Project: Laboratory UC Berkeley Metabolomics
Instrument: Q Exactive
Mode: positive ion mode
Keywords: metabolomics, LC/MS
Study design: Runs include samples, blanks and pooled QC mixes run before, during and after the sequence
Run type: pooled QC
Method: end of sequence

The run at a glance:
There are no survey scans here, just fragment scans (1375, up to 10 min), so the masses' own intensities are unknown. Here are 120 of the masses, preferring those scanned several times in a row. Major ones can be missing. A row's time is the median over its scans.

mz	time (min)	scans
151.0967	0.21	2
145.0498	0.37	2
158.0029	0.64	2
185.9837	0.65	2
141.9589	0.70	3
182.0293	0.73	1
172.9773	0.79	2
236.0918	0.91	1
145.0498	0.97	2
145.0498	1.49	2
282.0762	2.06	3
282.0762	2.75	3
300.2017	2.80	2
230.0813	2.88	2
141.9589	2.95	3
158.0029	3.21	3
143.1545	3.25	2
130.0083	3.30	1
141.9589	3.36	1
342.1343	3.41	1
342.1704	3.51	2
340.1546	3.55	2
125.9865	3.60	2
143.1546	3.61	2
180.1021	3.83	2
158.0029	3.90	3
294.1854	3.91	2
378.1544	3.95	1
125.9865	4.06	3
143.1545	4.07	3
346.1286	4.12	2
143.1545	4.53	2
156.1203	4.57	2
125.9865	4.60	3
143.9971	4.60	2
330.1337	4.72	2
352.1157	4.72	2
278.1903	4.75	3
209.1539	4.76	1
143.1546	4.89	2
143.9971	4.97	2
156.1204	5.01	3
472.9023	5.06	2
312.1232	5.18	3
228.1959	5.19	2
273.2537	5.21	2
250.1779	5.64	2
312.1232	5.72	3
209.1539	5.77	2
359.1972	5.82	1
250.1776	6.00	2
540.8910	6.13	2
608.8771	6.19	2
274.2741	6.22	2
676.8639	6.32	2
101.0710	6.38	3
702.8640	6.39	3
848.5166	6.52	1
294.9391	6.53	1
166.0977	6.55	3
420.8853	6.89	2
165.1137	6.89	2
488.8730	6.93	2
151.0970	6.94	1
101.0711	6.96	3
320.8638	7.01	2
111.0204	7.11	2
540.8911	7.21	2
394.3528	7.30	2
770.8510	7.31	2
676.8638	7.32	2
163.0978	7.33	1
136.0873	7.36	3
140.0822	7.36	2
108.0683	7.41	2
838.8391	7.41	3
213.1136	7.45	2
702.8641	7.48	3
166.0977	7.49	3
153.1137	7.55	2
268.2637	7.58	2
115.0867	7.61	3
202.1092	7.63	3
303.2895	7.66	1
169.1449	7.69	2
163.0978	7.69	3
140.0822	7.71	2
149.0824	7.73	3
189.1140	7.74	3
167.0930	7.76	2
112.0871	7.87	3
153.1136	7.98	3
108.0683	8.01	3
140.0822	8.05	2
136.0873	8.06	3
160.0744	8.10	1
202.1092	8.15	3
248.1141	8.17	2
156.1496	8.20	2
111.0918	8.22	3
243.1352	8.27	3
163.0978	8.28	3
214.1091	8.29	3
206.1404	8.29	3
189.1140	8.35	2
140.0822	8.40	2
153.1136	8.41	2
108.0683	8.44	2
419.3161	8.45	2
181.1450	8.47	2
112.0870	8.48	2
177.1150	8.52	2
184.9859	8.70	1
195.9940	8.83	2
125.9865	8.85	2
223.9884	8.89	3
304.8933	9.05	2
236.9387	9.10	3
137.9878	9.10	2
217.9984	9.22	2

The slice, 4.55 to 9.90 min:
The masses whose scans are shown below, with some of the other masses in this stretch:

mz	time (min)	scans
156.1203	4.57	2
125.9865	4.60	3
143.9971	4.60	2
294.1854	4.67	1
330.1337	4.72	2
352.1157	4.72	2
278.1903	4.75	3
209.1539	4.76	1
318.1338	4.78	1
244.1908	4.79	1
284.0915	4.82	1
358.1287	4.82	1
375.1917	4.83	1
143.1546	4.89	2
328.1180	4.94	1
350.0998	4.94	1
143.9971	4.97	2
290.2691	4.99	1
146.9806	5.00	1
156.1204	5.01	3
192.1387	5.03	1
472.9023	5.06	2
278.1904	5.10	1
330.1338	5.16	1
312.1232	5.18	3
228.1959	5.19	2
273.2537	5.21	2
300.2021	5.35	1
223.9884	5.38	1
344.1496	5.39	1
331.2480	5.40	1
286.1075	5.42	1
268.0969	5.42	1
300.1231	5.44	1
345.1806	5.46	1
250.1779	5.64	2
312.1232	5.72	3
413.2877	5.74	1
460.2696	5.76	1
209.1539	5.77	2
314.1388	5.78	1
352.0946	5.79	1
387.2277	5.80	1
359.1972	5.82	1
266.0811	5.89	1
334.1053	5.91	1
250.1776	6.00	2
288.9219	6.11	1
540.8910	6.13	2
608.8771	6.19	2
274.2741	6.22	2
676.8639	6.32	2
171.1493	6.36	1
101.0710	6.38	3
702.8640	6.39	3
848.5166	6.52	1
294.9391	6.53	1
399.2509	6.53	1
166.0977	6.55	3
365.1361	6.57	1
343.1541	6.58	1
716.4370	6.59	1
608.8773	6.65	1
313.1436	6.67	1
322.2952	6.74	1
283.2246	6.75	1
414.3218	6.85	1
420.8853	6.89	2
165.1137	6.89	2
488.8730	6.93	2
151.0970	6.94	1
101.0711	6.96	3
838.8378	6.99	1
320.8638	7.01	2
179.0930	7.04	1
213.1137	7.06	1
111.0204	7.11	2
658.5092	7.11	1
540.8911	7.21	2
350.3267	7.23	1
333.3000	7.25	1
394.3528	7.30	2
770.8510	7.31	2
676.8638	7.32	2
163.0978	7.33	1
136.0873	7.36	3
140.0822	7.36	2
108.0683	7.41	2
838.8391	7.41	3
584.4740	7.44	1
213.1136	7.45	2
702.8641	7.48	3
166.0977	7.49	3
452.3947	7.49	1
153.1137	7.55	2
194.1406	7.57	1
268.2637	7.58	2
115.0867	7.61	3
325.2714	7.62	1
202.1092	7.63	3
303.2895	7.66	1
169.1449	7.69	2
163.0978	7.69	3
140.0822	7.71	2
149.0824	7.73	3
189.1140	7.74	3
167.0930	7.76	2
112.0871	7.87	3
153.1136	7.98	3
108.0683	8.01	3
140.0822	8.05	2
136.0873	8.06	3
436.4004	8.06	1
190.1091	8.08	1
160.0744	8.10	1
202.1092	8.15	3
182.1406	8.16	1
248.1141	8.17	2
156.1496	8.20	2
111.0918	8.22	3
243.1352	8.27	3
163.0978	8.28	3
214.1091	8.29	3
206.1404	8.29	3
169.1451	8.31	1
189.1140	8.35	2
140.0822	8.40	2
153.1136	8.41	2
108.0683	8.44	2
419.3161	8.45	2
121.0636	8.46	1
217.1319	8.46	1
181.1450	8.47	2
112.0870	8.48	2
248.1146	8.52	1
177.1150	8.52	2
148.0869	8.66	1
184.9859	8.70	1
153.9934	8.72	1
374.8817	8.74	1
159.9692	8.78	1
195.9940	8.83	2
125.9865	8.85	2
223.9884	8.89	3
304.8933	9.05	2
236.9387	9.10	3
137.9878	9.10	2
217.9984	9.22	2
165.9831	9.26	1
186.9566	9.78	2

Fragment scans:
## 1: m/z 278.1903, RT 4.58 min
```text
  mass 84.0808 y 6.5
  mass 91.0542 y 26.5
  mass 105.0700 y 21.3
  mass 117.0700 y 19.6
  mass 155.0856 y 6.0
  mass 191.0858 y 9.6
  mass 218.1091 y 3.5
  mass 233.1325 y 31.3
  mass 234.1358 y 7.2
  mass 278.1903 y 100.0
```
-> [M+H]+ of Amitriptyline (C20H23N); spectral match. CN(C)CCC=C1c2ccccc2CCc2ccccc21 No standard was run, so an isomer is possible. Belongs to Dibenzocycloheptenes.
Peak formulas, by exact mass: 84.0808 C5H10N+ (loss of C15H14); 91.0542 C7H7+ benzyl/tropylium; 105.0700 C8H9+ (loss of C12H15N); 117.0700 C9H9+ (loss of C11H15N); 155.0856 C12H11+ (loss of C8H13N); 191.0858 C15H11+ (loss of C5H13N); 218.1091 C17H14+•; 233.1325 C18H17+ (loss of C2H7N); 278.1903 C20H24N+ (precursor)

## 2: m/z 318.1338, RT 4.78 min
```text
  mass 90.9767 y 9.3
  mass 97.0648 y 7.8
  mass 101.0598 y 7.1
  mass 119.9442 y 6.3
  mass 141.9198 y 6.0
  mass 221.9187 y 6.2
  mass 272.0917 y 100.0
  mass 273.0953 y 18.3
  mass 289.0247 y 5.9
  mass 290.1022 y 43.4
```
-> Likely formula C17H19NO5 ([M+H]+, ion C17H20NO5+).
Peak formulas, by exact mass: 97.0648 C6H9O+; 101.0598 C5H9O2+; 272.0917 C15H14NO4+ (loss of C2H6O); 290.1022 C15H16NO5+ (loss of C2H4)

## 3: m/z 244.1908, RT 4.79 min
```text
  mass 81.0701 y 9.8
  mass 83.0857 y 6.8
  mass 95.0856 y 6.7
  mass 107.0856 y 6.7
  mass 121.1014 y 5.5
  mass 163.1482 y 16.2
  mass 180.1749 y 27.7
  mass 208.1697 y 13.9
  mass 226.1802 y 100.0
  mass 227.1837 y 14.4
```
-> Likely formula C13H25NO3 ([M+H]+, ion C13H26NO3+). Likely class: Fatty Acyls.
Candidates for C13H25NO3 [M+H]+, with the chance of each: 13-amino-13-oxotridecanoic acid, NC(=O)CCCCCCCCCCCC(=O)O (in silico): 0.21; not listed: 0.79
Peak formulas, by exact mass: 81.0701 C6H9+ (loss of C7H17NO3); 83.0857 C6H11+ (loss of C7H15NO3); 95.0856 C7H11+ (loss of C6H15NO3); 107.0856 C8H11+; 121.1014 C9H13+; 163.1482 C12H19+; 180.1749 C12H22N+ (loss of CH2O2 + H2O); 208.1697 C13H22NO+ (loss of 2 H2O); 226.1802 C13H24NO2+ (loss of H2O)

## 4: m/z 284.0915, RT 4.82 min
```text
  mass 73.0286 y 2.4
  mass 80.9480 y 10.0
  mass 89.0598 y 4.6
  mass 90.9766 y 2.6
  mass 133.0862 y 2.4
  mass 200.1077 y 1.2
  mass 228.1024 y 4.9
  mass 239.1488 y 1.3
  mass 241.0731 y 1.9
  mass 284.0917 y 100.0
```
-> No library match. No confident formula. Fragments with one fitting formula: 133.0862 C6H13O3+, 89.0598 C4H9O2+, 73.0286 C3H5O2+. Often a marker: 133.0862 (polyethylene glycol unit), 89.0598 (polyethylene glycol unit); isomers are possible.

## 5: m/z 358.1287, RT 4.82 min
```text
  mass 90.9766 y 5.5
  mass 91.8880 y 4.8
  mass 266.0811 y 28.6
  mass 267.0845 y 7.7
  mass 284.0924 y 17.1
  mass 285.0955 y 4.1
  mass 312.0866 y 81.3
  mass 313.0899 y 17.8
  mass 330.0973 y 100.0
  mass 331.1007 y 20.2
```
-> Likely formula C19H19NO6 ([M+H]+, ion C19H20NO6+).
Candidates for C19H19NO6 [M+H]+, with the chance of each: CCOC(=O)c1cn2c(cc1=O)-c1cc3c(cc1CC2)OCC(O)CO3: 0.10; not listed: 0.90
Peak formulas, by exact mass: 266.0811 C16H12NO3+ (loss of C3H8O3); 284.0924 C16H14NO4+ (loss of C3H6O2); 312.0866 C17H14NO5+ (loss of C2H6O); 330.0973 C17H16NO6+ (loss of C2H4)

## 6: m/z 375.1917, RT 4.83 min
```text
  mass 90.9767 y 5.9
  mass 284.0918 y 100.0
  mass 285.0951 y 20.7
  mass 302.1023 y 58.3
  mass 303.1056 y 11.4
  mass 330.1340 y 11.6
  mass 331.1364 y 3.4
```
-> Ion formula probably C20H27N2O5+. Some main peaks are unassigned, so the spectrum may be mixed.

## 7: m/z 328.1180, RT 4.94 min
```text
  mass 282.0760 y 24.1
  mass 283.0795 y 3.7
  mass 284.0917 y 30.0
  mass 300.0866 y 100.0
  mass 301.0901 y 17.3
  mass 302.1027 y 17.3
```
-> Likely formula C18H17NO5 ([M+H]+, ion C18H18NO5+). This scan alone may not settle the call.
Peak formulas, by exact mass: 282.0760 C16H12NO4+ (loss of C2H6O); 284.0917 C16H14NO4+ (loss of C2H4O); 300.0866 C16H14NO5+ (loss of C2H4); 302.1027 C16H16NO5+ (loss of C2H2)

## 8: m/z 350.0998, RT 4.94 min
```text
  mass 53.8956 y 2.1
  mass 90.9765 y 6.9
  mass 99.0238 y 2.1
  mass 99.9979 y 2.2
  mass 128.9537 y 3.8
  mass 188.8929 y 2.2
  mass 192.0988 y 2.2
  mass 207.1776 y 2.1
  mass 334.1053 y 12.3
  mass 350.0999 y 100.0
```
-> Elutes with scan 7, and together they fit one molecule, C18H17NO5, as [M+H]+ there and [M+Na]+ here. So this ion is probably C18H17NNaO5+.

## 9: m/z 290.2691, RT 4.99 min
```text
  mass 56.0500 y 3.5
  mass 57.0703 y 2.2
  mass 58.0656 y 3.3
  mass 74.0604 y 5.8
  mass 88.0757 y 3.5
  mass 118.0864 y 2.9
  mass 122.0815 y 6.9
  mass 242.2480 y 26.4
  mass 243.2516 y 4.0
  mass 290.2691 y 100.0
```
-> Likely formula C16H35NO3 ([M+H]+, ion C16H36NO3+). Likely class: Organonitrogen compounds.
Candidates for C16H35NO3 [M+H]+, with the chance of each: N,N-bis(2-hydroxyethyl)dodecan-1-amine oxide, CCCCCCCCCCCC[N+]([O-])(CCO)CCO: 0.49; not listed: 0.51
Peak formulas, by exact mass: 56.0500 C3H6N+; 57.0703 C4H9+; 58.0656 C3H8N+; 74.0604 C3H8NO+; 88.0757 C4H10NO+; 118.0864 C5H12NO2+ (loss of C11H24O); 122.0815 C4H12NO3+ (loss of C12H24); 242.2480 C15H32NO+ (loss of CH4O2); 290.2691 C16H36NO3+ (precursor)

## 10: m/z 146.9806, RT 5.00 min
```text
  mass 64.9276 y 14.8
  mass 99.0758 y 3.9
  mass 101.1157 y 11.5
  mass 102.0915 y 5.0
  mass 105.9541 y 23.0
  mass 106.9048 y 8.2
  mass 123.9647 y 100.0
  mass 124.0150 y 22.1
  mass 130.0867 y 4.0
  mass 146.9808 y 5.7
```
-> Likely inorganic or metal-containing ion.

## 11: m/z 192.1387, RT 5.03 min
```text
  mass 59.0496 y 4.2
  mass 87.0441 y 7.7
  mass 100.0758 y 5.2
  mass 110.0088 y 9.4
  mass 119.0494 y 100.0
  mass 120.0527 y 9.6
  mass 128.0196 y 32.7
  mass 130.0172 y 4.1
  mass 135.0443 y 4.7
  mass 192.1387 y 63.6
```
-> Ion formula C12H18NO+; adduct and structure open.
Peak formulas, by exact mass: 59.0496 C3H7O+ (loss of C9H11N); 100.0758 C5H10NO+ (loss of C7H8); 119.0494 C8H7O+ (loss of C4H11N); 192.1387 C12H18NO+ (precursor)

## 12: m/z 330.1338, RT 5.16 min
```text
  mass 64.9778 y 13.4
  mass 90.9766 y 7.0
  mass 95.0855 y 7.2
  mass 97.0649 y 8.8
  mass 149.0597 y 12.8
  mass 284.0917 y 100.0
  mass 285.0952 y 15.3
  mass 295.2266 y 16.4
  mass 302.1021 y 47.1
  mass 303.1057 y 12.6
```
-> Likely formula C18H19NO5 ([M+H]+, ion C18H20NO5+).
Peak formulas, by exact mass: 95.0855 C7H11+; 97.0649 C6H9O+; 149.0597 C9H9O2+ (loss of C9H11NO3); 284.0917 C16H14NO4+ (loss of C2H6O); 302.1021 C16H16NO5+ (loss of C2H4)

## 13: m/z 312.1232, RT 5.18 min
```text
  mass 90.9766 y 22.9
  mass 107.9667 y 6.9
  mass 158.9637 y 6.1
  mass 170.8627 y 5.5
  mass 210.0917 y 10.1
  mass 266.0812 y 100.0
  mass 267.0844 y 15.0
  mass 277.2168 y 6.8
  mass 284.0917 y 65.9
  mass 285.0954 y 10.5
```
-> Likely formula C18H17NO4 ([M+H]+, ion C18H18NO4+). This scan alone may not settle the call.
Peak formulas, by exact mass: 210.0917 C14H12NO+ (loss of C4H6O3); 266.0812 C16H12NO3+ (loss of C2H6O); 284.0917 C16H14NO4+ (loss of C2H4)

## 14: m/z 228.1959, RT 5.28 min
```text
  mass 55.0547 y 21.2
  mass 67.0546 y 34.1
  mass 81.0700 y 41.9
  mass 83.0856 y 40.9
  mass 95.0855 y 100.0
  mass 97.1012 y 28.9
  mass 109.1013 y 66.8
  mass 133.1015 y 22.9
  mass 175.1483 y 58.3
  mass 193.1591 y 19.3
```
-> Ion formula C13H26NO2+; adduct and structure open. Likely class: Fatty Acyls.
Peak formulas, by exact mass: 55.0547 C4H7+ (loss of C9H19NO2); 67.0546 C5H7+ (loss of C8H19NO2); 81.0700 C6H9+ (loss of C7H17NO2); 83.0856 C6H11+ (loss of C7H15NO2); 95.0855 C7H11+ (loss of C6H15NO2); 97.1012 C7H13+ (loss of C6H13NO2); 109.1013 C8H13+ (loss of C5H13NO2); 133.1015 C10H13+; 175.1483 C13H19+ (loss of 2 H2O + NH3); 193.1591 C13H21O+ (loss of H2O + NH3)

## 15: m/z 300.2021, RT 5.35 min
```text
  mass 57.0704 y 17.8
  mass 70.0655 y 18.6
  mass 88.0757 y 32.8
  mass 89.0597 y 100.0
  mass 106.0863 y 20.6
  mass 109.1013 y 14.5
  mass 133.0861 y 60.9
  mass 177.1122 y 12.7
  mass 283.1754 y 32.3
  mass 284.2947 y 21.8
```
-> Ion formula probably C12H30NO7+.
Peak formulas, by exact mass: 57.0704 C4H9+; 89.0597 C4H9O2+; 109.1013 C8H13+; 133.0861 C6H13O3+; 283.1754 C12H27O7+ (loss of NH3)

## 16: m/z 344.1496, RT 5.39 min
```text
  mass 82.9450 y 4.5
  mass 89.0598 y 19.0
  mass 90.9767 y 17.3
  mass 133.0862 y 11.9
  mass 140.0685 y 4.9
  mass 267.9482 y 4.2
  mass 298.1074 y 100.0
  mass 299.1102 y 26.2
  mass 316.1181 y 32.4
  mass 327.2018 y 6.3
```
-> Likely formula C19H21NO5 ([M+H]+, ion C19H22NO5+).
Peak formulas, by exact mass: 298.1074 C17H16NO4+ (loss of C2H6O); 316.1181 C17H18NO5+ (loss of C2H4)

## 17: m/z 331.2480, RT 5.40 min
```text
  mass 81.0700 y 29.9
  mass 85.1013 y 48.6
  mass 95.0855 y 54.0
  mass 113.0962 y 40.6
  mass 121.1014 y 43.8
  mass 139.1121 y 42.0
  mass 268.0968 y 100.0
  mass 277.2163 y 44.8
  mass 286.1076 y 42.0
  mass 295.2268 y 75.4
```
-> Likely formula C18H34O5 ([M+H]+, ion C18H35O5+).
Peak formulas, by exact mass: 81.0700 C6H9+; 85.1013 C6H13+; 95.0855 C7H11+; 113.0962 C7H13O+; 121.1014 C9H13+; 139.1121 C9H15O+ (loss of C9H20O4); 277.2163 C18H29O2+ (loss of 3 H2O); 295.2268 C18H31O3+ (loss of 2 H2O)

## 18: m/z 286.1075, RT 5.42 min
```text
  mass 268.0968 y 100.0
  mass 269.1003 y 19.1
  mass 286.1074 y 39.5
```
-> Likely Coumarin 343, O=C(O)c1cc2cc3c4c(c2oc1=O)CCCN4CCC3 (C16H15NO4, [M+H]+). Likely class: Coumarins and derivatives.
Candidates for C16H15NO4 [M+H]+, with the chance of each: Coumarin 343, O=C(O)c1cc2cc3c4c(c2oc1=O)CCCN4CCC3: 0.82; not listed: 0.18
Peak formulas, by exact mass: 268.0968 C16H14NO3+ (loss of H2O); 286.1074 C16H16NO4+ (precursor)

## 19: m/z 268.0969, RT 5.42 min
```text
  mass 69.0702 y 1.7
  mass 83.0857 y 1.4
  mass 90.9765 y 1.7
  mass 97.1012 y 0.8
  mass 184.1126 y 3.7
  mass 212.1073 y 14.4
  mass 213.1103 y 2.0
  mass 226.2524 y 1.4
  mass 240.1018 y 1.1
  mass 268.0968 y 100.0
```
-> Ion formula probably C16H14NO3+.
Peak formulas, by exact mass: 184.1126 C13H14N+ (loss of C3O3); 212.1073 C14H14NO+ (loss of C2O2); 240.1018 C15H14NO2+ (loss of CO); 268.0968 C16H14NO3+ (precursor)

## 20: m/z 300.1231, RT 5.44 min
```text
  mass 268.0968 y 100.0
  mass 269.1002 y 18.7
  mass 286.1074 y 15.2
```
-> Likely formula C17H17NO4 ([M+H]+, ion C17H18NO4+).
Candidates for C17H17NO4 [M+H]+, with the chance of each: COC(=O)c1cc2cc3c4c(c2oc1=O)CCCN4CCC3 (in silico): 0.20; not listed: 0.80
Peak formulas, by exact mass: 268.0968 C16H14NO3+ (loss of CH4O); 286.1074 C16H16NO4+ (loss of CH2)

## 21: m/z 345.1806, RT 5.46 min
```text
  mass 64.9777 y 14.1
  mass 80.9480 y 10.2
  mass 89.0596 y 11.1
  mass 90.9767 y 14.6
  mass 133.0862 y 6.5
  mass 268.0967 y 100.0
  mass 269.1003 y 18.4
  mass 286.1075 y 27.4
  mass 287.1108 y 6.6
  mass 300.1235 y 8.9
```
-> Ion formula probably C19H25N2O4+. The call may need more than this one scan.
Peak formulas, by exact mass: 268.0967 C16H14NO3+; 286.1075 C16H16NO4+ (loss of C3H9N); 300.1235 C17H18NO4+ (loss of C2H7N)

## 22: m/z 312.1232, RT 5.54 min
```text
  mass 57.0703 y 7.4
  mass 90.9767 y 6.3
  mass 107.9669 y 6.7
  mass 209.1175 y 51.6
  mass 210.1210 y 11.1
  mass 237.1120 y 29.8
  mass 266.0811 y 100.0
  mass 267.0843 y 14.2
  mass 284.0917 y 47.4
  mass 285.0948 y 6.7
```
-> Likely formula C18H17NO4 ([M+H]+, ion C18H18NO4+).
Peak formulas, by exact mass: 57.0703 C4H9+; 266.0811 C16H12NO3+ (loss of C2H6O); 284.0917 C16H14NO4+ (loss of C2H4)

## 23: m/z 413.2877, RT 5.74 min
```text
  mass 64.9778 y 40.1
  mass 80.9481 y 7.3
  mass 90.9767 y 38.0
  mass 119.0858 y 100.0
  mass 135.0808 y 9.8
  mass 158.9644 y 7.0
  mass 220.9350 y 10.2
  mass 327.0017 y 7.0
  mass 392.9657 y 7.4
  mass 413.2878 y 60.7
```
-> Likely formula C21H42O6 ([M+Na]+, ion C21H42NaO6+). This ion alone may not settle the call.
Peak formulas, by exact mass: 119.0858 C9H11+; 135.0808 C9H11O+; 413.2878 C21H42NaO6+ (precursor)

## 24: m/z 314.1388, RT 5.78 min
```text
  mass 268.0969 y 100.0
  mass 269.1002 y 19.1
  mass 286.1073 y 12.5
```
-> Best structure, with high confidence: Coumarin 314, CCOC(=O)c1cc2cc3c4c(c2oc1=O)CCCN4CCC3 (C18H19NO4, [M+H]+). Likely class: Coumarins and derivatives.
Candidates for C18H19NO4 [M+H]+, with the chance of each: Coumarin 314, CCOC(=O)c1cc2cc3c4c(c2oc1=O)CCCN4CCC3: 0.93; not listed: 0.07
Peak formulas, by exact mass: 268.0969 C16H14NO3+ (loss of C2H6O); 286.1073 C16H16NO4+ (loss of C2H4)

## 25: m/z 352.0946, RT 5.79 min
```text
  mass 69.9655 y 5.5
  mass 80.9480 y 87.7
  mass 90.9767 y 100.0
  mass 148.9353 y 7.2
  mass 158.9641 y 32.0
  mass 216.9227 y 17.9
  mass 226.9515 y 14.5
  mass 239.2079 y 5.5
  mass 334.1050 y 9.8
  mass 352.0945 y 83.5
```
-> Appears at about the same time as scan 24, and the two masses fit one molecule, C18H19NO4, as [M+H]+ there and [M+K]+ here. So this ion is probably C18H19KNO4+.

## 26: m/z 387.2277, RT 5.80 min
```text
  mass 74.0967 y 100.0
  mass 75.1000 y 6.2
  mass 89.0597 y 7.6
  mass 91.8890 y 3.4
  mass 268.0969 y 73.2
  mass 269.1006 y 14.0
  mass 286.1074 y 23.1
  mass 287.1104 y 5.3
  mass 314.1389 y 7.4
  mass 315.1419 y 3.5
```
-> Likely formula C22H30N2O4 ([M+H]+, ion C22H31N2O4+).
Peak formulas, by exact mass: 74.0967 C4H12N+; 286.1074 C16H16NO4+ (loss of C6H15N); 314.1389 C18H20NO4+ (loss of C4H11N)

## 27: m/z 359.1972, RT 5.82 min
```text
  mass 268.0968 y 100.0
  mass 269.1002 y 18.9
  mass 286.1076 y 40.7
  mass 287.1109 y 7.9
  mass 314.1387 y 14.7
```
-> Ion formula probably C20H27N2O4+. Some main peaks are unassigned, so the spectrum may be mixed.

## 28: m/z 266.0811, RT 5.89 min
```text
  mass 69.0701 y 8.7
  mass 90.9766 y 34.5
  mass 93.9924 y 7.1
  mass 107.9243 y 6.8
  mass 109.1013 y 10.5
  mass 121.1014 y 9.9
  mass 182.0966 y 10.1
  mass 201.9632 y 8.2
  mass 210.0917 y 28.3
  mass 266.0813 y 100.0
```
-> Ion formula C16H12NO3+; adduct and structure open. Possibly formed in the source.

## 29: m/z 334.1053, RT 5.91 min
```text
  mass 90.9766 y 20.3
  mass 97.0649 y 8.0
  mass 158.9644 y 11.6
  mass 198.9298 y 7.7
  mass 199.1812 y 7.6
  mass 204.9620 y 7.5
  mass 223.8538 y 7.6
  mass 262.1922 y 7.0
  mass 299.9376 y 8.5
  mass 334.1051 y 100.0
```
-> Ion formula C18H17NNaO4+; adduct and structure open. This ion alone may not settle the call.

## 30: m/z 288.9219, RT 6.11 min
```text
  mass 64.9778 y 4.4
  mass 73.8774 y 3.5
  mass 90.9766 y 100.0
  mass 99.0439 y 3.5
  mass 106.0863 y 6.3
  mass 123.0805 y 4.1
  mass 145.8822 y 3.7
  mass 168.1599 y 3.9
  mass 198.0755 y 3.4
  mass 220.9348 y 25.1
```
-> Likely inorganic or metal-containing ion. This scan alone may not settle the call.

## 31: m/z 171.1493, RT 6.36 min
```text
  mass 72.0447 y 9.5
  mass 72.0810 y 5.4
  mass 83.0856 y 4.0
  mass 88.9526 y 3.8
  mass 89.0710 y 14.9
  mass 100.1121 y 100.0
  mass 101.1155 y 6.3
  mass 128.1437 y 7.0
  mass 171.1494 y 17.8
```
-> Likely formula C9H18N2O ([M+H]+, ion C9H19N2O+).
Candidates for C9H18N2O [M+H]+, with the chance of each: 2-amino-N-cyclohexylpropanamide, CC(N)C(=O)NC1CCCCC1: 0.21; not listed: 0.79
Peak formulas, by exact mass: 72.0447 C3H6NO+ (loss of C6H13N); 72.0810 C4H10N+ (loss of C5H9NO); 89.0710 C3H9N2O+ (loss of C6H10); 100.1121 C6H14N+ (loss of C3H5NO); 128.1437 C8H18N+ (loss of HNCO); 171.1494 C9H19N2O+ (precursor)

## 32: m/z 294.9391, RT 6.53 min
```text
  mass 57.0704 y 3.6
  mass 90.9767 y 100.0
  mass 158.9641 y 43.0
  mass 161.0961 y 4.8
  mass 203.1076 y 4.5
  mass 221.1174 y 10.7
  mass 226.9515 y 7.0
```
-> Likely salt cluster ion.

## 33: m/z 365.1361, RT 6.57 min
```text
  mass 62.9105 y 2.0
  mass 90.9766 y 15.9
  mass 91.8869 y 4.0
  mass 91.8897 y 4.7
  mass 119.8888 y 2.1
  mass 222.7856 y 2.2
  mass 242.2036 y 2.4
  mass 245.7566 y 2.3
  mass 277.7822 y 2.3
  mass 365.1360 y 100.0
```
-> Ion formula C20H22NaO5+; adduct and structure open. This ion alone may not settle the call.

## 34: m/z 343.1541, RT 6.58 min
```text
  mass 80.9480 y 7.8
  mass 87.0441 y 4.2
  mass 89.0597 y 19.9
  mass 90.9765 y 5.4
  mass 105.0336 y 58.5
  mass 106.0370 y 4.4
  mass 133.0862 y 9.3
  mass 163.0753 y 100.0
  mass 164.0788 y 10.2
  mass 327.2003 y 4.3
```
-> Tentatively Di(propylene glycol) dibenzoate, CC(COCC(C)OC(=O)c1ccccc1)OC(=O)c1ccccc1 (C20H22O5, [M+H]+). Likely class: Benzene and substituted derivatives.
Candidates for C20H22O5 [M+H]+, with the chance of each: Di(propylene glycol) dibenzoate, CC(COCC(C)OC(=O)c1ccccc1)OC(=O)c1ccccc1: 0.59; 2-(2-benzoyloxypropoxy)propyl benzoate, CC(COC(=O)c1ccccc1)OCC(C)OC(=O)c1ccccc1: 0.11; 3-(3-benzoyloxypropoxy)propyl benzoate, O=C(OCCCOCCCOC(=O)c1ccccc1)c1ccccc1: 0.10; 2-(1-benzoyloxypropan-2-yloxy)propyl benzoate, CC(COC(=O)c1ccccc1)OC(C)COC(=O)c1ccccc1: 0.09; not listed: 0.11
Peak formulas, by exact mass: 87.0441 C4H7O2+; 105.0336 C7H5O+; 163.0753 C10H11O2+ (loss of C10H12O3)

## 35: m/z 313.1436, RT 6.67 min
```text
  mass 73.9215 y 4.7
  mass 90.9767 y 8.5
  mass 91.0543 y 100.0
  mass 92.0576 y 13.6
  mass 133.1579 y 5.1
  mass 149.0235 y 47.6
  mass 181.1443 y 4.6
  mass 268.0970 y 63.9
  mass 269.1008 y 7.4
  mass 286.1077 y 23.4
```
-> Likely Benzyl butyl phthalate, CCCCOC(=O)c1ccccc1C(=O)OCc1ccccc1 or a close isomer (C19H20O4, [M+H]+). Likely class: Benzene and substituted derivatives.
Peak formulas, by exact mass: 91.0543 C7H7+; 149.0235 C8H5O3+ (loss of C11H16O)

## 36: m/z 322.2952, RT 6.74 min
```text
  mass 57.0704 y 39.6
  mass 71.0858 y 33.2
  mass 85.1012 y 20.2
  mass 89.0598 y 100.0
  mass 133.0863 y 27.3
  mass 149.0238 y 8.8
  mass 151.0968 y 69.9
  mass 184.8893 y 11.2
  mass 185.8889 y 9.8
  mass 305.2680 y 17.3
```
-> Likely 2-[2-(2-undecoxyethoxy)ethoxy]ethanol, CCCCCCCCCCCOCCOCCOCCO or a close isomer (C17H36O4, [M+NH4]+). Likely class: Organooxygen compounds.
Peak formulas, by exact mass: 57.0704 C4H9+; 71.0858 C5H11+; 85.1012 C6H13+; 151.0968 C6H15O4+ (loss of C11H25N); 305.2680 C17H37O4+ (loss of NH3)

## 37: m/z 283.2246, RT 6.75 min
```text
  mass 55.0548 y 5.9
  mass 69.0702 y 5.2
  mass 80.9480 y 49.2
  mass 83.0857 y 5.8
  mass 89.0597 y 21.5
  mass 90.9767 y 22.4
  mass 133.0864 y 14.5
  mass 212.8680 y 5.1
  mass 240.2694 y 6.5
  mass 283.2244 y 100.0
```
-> Likely inorganic or metal-containing ion. This scan alone may not settle the call.

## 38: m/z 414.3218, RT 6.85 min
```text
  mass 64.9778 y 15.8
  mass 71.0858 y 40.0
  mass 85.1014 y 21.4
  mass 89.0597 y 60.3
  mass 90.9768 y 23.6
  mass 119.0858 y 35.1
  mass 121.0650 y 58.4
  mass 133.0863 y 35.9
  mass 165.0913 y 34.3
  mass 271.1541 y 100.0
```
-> [M+NH4]+ of C23H40O5; a weak lead is nonoxynol 4, CCCCCCCCCc1ccc(OCCOCCOCCOCCO)cc1 or something close to it.
Peak formulas, by exact mass: 71.0858 C5H11+; 85.1014 C6H13+; 119.0858 C9H11+; 121.0650 C8H9O+; 165.0913 C10H13O2+; 271.1541 C14H23O5+ (loss of C9H21N)

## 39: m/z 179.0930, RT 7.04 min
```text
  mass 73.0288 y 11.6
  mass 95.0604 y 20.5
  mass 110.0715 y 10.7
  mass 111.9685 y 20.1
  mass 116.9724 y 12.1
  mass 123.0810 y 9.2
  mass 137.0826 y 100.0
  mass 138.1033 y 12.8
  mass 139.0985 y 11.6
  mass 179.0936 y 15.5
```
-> Ion formula probably C8H11N4O+.
Peak formulas, by exact mass: 95.0604 C5H7N2+ (loss of C3H4N2O); 110.0715 C5H8N3+ (loss of C3H3NO); 137.0826 C6H9N4+ (loss of C2H2O); 179.0936 C8H11N4O+ (precursor)

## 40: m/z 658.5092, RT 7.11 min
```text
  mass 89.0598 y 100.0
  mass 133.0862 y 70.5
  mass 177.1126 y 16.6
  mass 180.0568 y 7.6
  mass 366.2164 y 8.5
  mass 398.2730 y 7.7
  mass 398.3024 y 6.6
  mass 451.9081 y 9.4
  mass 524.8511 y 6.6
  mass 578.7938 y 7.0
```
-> Likely formula C33H68O11 ([M+NH4]+, ion C33H72NO11+). Likely class: Organooxygen compounds. This scan alone may not settle the call.
Candidates for C33H68O11 [M+NH4]+, with the chance of each: C13-Alcohol-10-ethoxylate, CCCCCCCCCCCCCOCCOCCOCCOCCOCCOCCOCCOCCOCCOCCO: 0.36; CC(C)CCCCCCCCCCOCCOCCOCCOCCOCCOCCOCCOCCOCCOCCO: 0.06; not listed: 0.58
Peak formulas, by exact mass: 89.0598 C4H9O2+; 133.0862 C6H13O3+; 177.1126 C8H17O4+

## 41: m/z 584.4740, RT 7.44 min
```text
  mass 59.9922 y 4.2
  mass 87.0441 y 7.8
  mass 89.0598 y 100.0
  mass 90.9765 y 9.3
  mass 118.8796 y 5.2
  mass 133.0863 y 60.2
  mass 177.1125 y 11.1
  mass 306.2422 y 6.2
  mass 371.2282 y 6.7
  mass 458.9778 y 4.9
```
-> [M+NH4]+ of C30H62O9; a weak lead is CCCCCCCCCCCCCCOCCOCCOCCOCCOCCOCCOCCOCCO or something close to it. Likely class: Organooxygen compounds.
Peak formulas, by exact mass: 87.0441 C4H7O2+; 89.0598 C4H9O2+; 133.0863 C6H13O3+; 177.1125 C8H17O4+; 306.2422 C19H32NO2+; 371.2282 C16H35O9+

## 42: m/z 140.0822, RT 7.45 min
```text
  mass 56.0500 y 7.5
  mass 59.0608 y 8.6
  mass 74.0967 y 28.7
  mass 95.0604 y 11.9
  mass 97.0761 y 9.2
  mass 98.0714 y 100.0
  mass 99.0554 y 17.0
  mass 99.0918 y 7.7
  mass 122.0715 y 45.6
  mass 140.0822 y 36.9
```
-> Likely formula C6H9N3O ([M+H]+, ion C6H10N3O+).
Peak formulas, by exact mass: 56.0500 C3H6N+ (loss of C3H4N2O); 59.0608 C2H7N2+ (loss of C4H3NO); 95.0604 C5H7N2+ (loss of CH3NO); 97.0761 C5H9N2+ (loss of HNCO); 98.0714 C4H8N3+ (loss of C2H2O); 99.0554 C4H7N2O+ (loss of C2H3N); 122.0715 C6H8N3+ (loss of H2O); 140.0822 C6H10N3O+ (precursor)

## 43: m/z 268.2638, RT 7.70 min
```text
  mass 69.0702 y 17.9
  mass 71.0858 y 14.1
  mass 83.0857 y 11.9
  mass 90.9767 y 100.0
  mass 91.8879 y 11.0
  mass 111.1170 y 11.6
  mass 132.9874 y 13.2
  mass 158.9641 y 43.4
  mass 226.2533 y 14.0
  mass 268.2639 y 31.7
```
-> Ion formula probably C17H34NO+. This scan alone may not settle the call. Some main peaks are unassigned, so the spectrum may be mixed.

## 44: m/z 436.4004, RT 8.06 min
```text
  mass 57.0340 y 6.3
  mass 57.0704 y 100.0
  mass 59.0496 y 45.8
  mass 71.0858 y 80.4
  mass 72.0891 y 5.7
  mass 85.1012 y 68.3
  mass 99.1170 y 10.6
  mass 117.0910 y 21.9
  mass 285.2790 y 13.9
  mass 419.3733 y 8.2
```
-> [M+NH4]+ of C24H50O5; a weak lead is CCCCCCCCCCCCOCC(C)OCC(C)OCC(C)OCC(C)O or something close to it. Likely class: Organooxygen compounds.
Peak formulas, by exact mass: 57.0340 C3H5O+; 57.0704 C4H9+; 59.0496 C3H7O+; 71.0858 C5H11+; 85.1012 C6H13+; 99.1170 C7H15+; 117.0910 C6H13O2+; 419.3733 C24H51O5+ (loss of NH3)

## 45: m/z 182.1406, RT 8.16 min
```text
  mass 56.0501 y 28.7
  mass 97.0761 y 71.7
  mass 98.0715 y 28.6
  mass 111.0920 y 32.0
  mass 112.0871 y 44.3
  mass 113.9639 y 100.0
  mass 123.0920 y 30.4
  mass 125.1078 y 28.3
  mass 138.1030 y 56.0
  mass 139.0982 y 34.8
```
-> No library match. No confident formula. Fragments with one fitting formula: 139.0982 C6H11N4+, 138.1030 C7H12N3+, 125.1078 C7H13N2+, 123.0920 C7H11N2+, 112.0871 C5H10N3+, 111.0920 C6H11N2+, 98.0715 C4H8N3+, 97.0761 C5H9N2+.

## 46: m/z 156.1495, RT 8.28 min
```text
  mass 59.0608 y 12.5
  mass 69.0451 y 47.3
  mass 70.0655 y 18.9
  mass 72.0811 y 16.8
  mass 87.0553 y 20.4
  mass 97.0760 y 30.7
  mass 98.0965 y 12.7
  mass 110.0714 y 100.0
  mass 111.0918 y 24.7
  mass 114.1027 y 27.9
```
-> Likely formula C8H17N3 ([M+H]+, ion C8H18N3+).
Peak formulas, by exact mass: 59.0608 C2H7N2+ (loss of C6H11N); 69.0451 C3H5N2+ (loss of C5H13N); 70.0655 C4H8N+ (loss of C4H10N2); 72.0811 C4H10N+ (loss of C4H8N2); 97.0760 C5H9N2+ (loss of C3H9N); 98.0965 C6H12N+ (loss of C2H6N2); 111.0918 C6H11N2+ (loss of C2H7N); 114.1027 C5H12N3+ (loss of C3H6)

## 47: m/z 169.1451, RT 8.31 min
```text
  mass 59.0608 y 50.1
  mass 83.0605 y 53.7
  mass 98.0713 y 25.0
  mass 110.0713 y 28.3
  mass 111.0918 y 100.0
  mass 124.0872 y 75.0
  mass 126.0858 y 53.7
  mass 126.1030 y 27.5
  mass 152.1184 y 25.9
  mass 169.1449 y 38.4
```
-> Likely formula C8H16N4 ([M+H]+, ion C8H17N4+).
Peak formulas, by exact mass: 59.0608 C2H7N2+ (loss of C6H10N2); 83.0605 C4H7N2+ (loss of C4H10N2); 98.0713 C4H8N3+ (loss of C4H9N); 110.0713 C5H8N3+ (loss of C3H9N); 111.0918 C6H11N2+ (loss of C2H6N2); 124.0872 C6H10N3+ (loss of C2H7N); 126.1030 C6H12N3+ (loss of C2H5N); 152.1184 C8H14N3+ (loss of NH3); 169.1449 C8H17N4+ (precursor)

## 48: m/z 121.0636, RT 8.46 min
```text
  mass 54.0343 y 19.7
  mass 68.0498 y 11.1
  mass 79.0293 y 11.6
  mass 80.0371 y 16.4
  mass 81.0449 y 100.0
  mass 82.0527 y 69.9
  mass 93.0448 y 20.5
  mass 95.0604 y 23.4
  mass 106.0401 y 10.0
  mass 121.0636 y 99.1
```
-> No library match. No confident formula. Fragments with one fitting formula: 106.0401 C5H4N3+, 93.0448 C5H5N2+, 81.0449 C4H5N2+, 79.0293 C4H3N2+, 54.0343 C3H4N+.

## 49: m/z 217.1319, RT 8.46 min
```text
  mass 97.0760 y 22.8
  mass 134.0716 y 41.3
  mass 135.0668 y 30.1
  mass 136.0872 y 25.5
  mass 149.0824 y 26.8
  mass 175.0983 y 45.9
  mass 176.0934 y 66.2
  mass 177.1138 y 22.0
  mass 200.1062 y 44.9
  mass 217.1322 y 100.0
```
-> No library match. No confident formula. Mass differences fit NH3 to 200.1062. Fragments with one fitting formula: 149.0824 C7H9N4+, 97.0760 C5H9N2+.

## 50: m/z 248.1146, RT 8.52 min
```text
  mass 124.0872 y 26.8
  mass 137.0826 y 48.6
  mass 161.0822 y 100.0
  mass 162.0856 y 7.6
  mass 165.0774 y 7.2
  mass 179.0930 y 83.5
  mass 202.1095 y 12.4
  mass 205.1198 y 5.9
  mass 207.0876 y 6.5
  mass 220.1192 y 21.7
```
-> Ion formula probably C11H14N5O2+.
Peak formulas, by exact mass: 124.0872 C6H10N3+ (loss of C5H4N2O2); 137.0826 C6H9N4+ (loss of C5H5NO2); 161.0822 C8H9N4+ (loss of C3H5NO2); 165.0774 C7H9N4O+ (loss of C4H5NO); 179.0930 C8H11N4O+ (loss of C3H3NO); 202.1095 C10H12N5+ (loss of CH2O2); 207.0876 C9H11N4O2+ (loss of C2H3N); 220.1192 C10H14N5O+ (loss of CO)

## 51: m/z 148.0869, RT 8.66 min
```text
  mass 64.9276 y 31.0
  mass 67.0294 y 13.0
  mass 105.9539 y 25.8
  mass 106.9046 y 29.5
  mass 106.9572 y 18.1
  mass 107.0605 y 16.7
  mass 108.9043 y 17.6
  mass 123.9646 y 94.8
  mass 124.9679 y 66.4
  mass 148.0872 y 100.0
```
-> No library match. No confident formula. Fragments with one fitting formula: 107.0605 C6H7N2+, 67.0294 C3H3N2+.

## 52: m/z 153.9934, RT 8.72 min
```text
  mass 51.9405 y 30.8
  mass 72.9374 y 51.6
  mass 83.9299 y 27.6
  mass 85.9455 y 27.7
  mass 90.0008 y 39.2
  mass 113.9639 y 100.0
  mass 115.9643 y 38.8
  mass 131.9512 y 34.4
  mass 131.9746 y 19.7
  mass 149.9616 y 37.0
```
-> Likely inorganic or metal-containing ion.

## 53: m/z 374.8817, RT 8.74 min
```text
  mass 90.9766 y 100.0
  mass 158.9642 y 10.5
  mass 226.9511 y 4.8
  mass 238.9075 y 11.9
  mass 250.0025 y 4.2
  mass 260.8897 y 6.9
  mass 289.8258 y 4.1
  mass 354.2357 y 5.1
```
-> Likely inorganic or metal-containing ion.

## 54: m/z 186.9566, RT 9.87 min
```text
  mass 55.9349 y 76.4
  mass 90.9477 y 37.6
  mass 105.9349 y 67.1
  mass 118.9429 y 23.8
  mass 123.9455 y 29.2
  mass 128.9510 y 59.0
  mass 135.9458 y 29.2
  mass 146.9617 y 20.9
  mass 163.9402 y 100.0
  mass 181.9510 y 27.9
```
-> Likely inorganic or metal-containing ion.

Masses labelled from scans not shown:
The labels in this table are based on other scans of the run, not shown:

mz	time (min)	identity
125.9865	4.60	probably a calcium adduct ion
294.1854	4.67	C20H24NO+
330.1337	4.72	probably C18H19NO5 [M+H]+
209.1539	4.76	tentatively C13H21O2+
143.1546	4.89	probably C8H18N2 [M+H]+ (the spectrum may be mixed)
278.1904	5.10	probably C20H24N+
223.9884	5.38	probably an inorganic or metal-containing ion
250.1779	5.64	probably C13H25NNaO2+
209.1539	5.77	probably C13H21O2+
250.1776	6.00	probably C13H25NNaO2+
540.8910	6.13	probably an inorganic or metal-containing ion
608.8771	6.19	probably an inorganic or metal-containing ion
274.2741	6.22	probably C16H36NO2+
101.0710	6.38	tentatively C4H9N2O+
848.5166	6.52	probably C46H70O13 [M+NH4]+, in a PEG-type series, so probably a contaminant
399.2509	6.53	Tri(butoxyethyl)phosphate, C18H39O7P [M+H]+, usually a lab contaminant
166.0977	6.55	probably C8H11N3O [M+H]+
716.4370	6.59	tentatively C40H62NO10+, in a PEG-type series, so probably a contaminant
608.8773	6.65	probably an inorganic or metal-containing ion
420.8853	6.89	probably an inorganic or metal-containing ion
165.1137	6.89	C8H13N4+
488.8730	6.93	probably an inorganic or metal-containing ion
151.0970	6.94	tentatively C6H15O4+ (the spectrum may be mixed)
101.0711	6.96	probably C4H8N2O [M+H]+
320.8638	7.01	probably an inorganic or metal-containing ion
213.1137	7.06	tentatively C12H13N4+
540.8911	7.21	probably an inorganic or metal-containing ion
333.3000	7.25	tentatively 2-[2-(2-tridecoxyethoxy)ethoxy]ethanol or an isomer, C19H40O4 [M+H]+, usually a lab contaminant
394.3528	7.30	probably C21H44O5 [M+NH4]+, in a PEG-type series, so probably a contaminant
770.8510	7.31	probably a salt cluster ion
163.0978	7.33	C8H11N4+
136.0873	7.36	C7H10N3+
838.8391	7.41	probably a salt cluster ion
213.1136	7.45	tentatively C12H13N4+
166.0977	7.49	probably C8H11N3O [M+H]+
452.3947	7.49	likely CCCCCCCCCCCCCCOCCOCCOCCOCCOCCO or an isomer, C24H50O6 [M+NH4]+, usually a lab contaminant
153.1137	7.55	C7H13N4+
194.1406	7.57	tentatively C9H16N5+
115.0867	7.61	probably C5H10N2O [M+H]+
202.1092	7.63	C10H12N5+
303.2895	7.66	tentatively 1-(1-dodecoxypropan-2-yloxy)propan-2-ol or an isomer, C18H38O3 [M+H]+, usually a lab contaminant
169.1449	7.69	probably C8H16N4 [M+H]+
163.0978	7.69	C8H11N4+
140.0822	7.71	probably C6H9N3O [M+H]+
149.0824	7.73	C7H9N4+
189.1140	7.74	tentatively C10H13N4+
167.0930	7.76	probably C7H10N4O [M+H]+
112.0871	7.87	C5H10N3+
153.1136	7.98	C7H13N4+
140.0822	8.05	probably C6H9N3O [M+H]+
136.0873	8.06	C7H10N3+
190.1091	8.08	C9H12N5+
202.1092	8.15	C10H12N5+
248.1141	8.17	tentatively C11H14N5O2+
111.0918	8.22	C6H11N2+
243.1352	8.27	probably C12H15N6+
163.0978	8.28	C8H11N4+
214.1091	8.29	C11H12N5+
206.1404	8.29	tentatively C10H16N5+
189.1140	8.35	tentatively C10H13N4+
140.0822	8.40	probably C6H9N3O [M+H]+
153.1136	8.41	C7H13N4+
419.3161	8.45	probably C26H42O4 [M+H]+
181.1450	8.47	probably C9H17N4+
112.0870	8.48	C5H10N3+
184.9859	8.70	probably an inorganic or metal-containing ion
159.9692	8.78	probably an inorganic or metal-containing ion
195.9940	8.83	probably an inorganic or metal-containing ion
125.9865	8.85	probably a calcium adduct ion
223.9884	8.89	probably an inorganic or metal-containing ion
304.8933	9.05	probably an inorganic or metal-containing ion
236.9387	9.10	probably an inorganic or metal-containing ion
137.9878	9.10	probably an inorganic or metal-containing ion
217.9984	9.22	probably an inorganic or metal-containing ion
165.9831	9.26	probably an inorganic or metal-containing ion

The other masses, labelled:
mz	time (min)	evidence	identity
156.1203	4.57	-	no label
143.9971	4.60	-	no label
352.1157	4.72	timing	probably [M+Na]+ of the molecule that gives 330.1337 (C18H19NO5)
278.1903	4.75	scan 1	putatively Amitriptyline, C20H23N [M+H]+
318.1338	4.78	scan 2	probably C17H19NO5 [M+H]+
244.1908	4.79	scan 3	probably C13H25NO3 [M+H]+
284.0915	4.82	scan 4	no label
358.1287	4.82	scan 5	probably C19H19NO6 [M+H]+
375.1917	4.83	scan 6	tentatively C20H27N2O5+ (the spectrum may be mixed)
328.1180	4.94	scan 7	probably C18H17NO5 [M+H]+
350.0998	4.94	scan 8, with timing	probably [M+Na]+ of the molecule that gives 328.1180 (C18H17NO5)
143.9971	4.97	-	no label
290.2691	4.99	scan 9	probably C16H35NO3 [M+H]+
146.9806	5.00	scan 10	probably an inorganic or metal-containing ion
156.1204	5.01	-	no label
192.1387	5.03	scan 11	C12H18NO+
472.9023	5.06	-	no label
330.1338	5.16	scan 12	probably C18H19NO5 [M+H]+
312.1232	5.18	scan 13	probably C18H17NO4 [M+H]+
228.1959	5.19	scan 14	C13H26NO2+
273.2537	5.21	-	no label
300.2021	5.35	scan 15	tentatively C12H30NO7+
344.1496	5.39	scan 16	probably C19H21NO5 [M+H]+
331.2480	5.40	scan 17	probably C18H34O5 [M+H]+
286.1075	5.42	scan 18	likely Coumarin 343, C16H15NO4 [M+H]+, usually a lab contaminant
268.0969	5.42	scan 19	tentatively C16H14NO3+
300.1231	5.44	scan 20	probably C17H17NO4 [M+H]+
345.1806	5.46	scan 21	tentatively C19H25N2O4+
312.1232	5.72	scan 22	probably C18H17NO4 [M+H]+
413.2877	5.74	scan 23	probably C21H42O6 [M+Na]+
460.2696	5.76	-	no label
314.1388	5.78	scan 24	Coumarin 314, C18H19NO4 [M+H]+, usually a lab contaminant
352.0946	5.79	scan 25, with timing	probably [M+K]+ of the molecule that gives 314.1388 (Coumarin 314), usually a lab contaminant
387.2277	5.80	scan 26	probably C22H30N2O4 [M+H]+
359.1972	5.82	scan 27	tentatively C20H27N2O4+ (the spectrum may be mixed)
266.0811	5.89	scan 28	probably C16H12NO3+
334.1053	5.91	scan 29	probably C18H17NNaO4+
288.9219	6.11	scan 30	probably an inorganic or metal-containing ion
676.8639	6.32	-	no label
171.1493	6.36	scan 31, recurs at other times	probably C9H18N2O [M+H]+ (perhaps background, or a peak's tail)
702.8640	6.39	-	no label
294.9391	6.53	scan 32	probably a salt cluster ion
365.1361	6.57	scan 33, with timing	probably [M+Na]+ of the molecule that gives 343.1541 (tentatively Di(propylene glycol) dibenzoate), usually a lab contaminant
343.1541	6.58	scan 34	tentatively Di(propylene glycol) dibenzoate, C20H22O5 [M+H]+, usually a lab contaminant
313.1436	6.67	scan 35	likely Benzyl butyl phthalate or an isomer, C19H20O4 [M+H]+, usually a lab contaminant
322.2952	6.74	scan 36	likely 2-[2-(2-undecoxyethoxy)ethoxy]ethanol or an isomer, C17H36O4 [M+NH4]+, usually a lab contaminant
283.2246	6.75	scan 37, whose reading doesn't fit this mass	no label
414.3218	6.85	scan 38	tentatively nonoxynol 4 or an isomer, C23H40O5 [M+NH4]+, usually a lab contaminant
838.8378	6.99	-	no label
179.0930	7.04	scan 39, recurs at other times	tentatively C8H11N4O+ (perhaps background, or a peak's tail)
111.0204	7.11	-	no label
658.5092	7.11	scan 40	probably C33H68O11 [M+NH4]+
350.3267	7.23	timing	probably [M+NH4]+ of the molecule that gives 333.3000 (tentatively 2-[2-(2-tridecoxyethoxy)ethoxy]ethanol or an isomer), usually a lab contaminant
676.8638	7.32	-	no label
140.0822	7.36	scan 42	probably C6H9N3O [M+H]+
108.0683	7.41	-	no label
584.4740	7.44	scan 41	tentatively CCCCCCCCCCCCCCOCCOCCOCCOCCOCCOCCOCCOCCO or an isomer, C30H62O9 [M+NH4]+, usually a lab contaminant
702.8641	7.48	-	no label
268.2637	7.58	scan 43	tentatively C17H34NO+ (the spectrum may be mixed)
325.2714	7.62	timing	probably [M+Na]+ of the molecule that gives 303.2895 (tentatively 1-(1-dodecoxypropan-2-yloxy)propan-2-ol or an isomer), usually a lab contaminant
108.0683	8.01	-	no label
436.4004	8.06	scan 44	tentatively CCCCCCCCCCCCOCC(C)OCC(C)OCC(C)OCC(C)O or an isomer, C24H50O5 [M+NH4]+, usually a lab contaminant
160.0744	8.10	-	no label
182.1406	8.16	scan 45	no label
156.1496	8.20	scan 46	probably C8H17N3 [M+H]+
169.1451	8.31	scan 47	probably C8H16N4 [M+H]+
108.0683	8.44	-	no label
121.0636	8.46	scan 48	no label
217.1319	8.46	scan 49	no label
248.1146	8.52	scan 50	tentatively C11H14N5O2+
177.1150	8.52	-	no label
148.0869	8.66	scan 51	no label
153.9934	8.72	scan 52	probably an inorganic or metal-containing ion
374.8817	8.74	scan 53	probably an inorganic or metal-containing ion
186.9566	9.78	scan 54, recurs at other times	probably an inorganic or metal-containing ion (perhaps background, or a peak's tail)

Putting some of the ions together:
- At 4.72 min, 2 masses probably come from one molecule, C18H19NO5: 330.1337 [M+H]+ and 352.1157 [M+Na]+.
- At 4.94 min, 2 masses probably come from one molecule, C18H17NO5: 328.1180 [M+H]+ and 350.0998 [M+Na]+.
- At 5.78 min, 2 masses probably come from one molecule, Coumarin 314 (C18H19NO4), usually a lab contaminant: 314.1388 [M+H]+ and 352.0946 [M+K]+.
- At 6.58 min, 2 masses probably come from one molecule, tentatively Di(propylene glycol) dibenzoate (C20H22O5), usually a lab contaminant: 343.1541 [M+H]+ and 365.1361 [M+Na]+.
- At 7.25 min, 2 masses probably come from one molecule, tentatively 2-[2-(2-tridecoxyethoxy)ethoxy]ethanol or an isomer (C19H40O4), usually a lab contaminant: 333.3000 [M+H]+ and 350.3267 [M+NH4]+.
- At 7.66 min, 2 masses probably come from one molecule, tentatively 1-(1-dodecoxypropan-2-yloxy)propan-2-ol or an isomer (C18H38O3), usually a lab contaminant: 303.2895 [M+H]+ and 325.2714 [M+Na]+.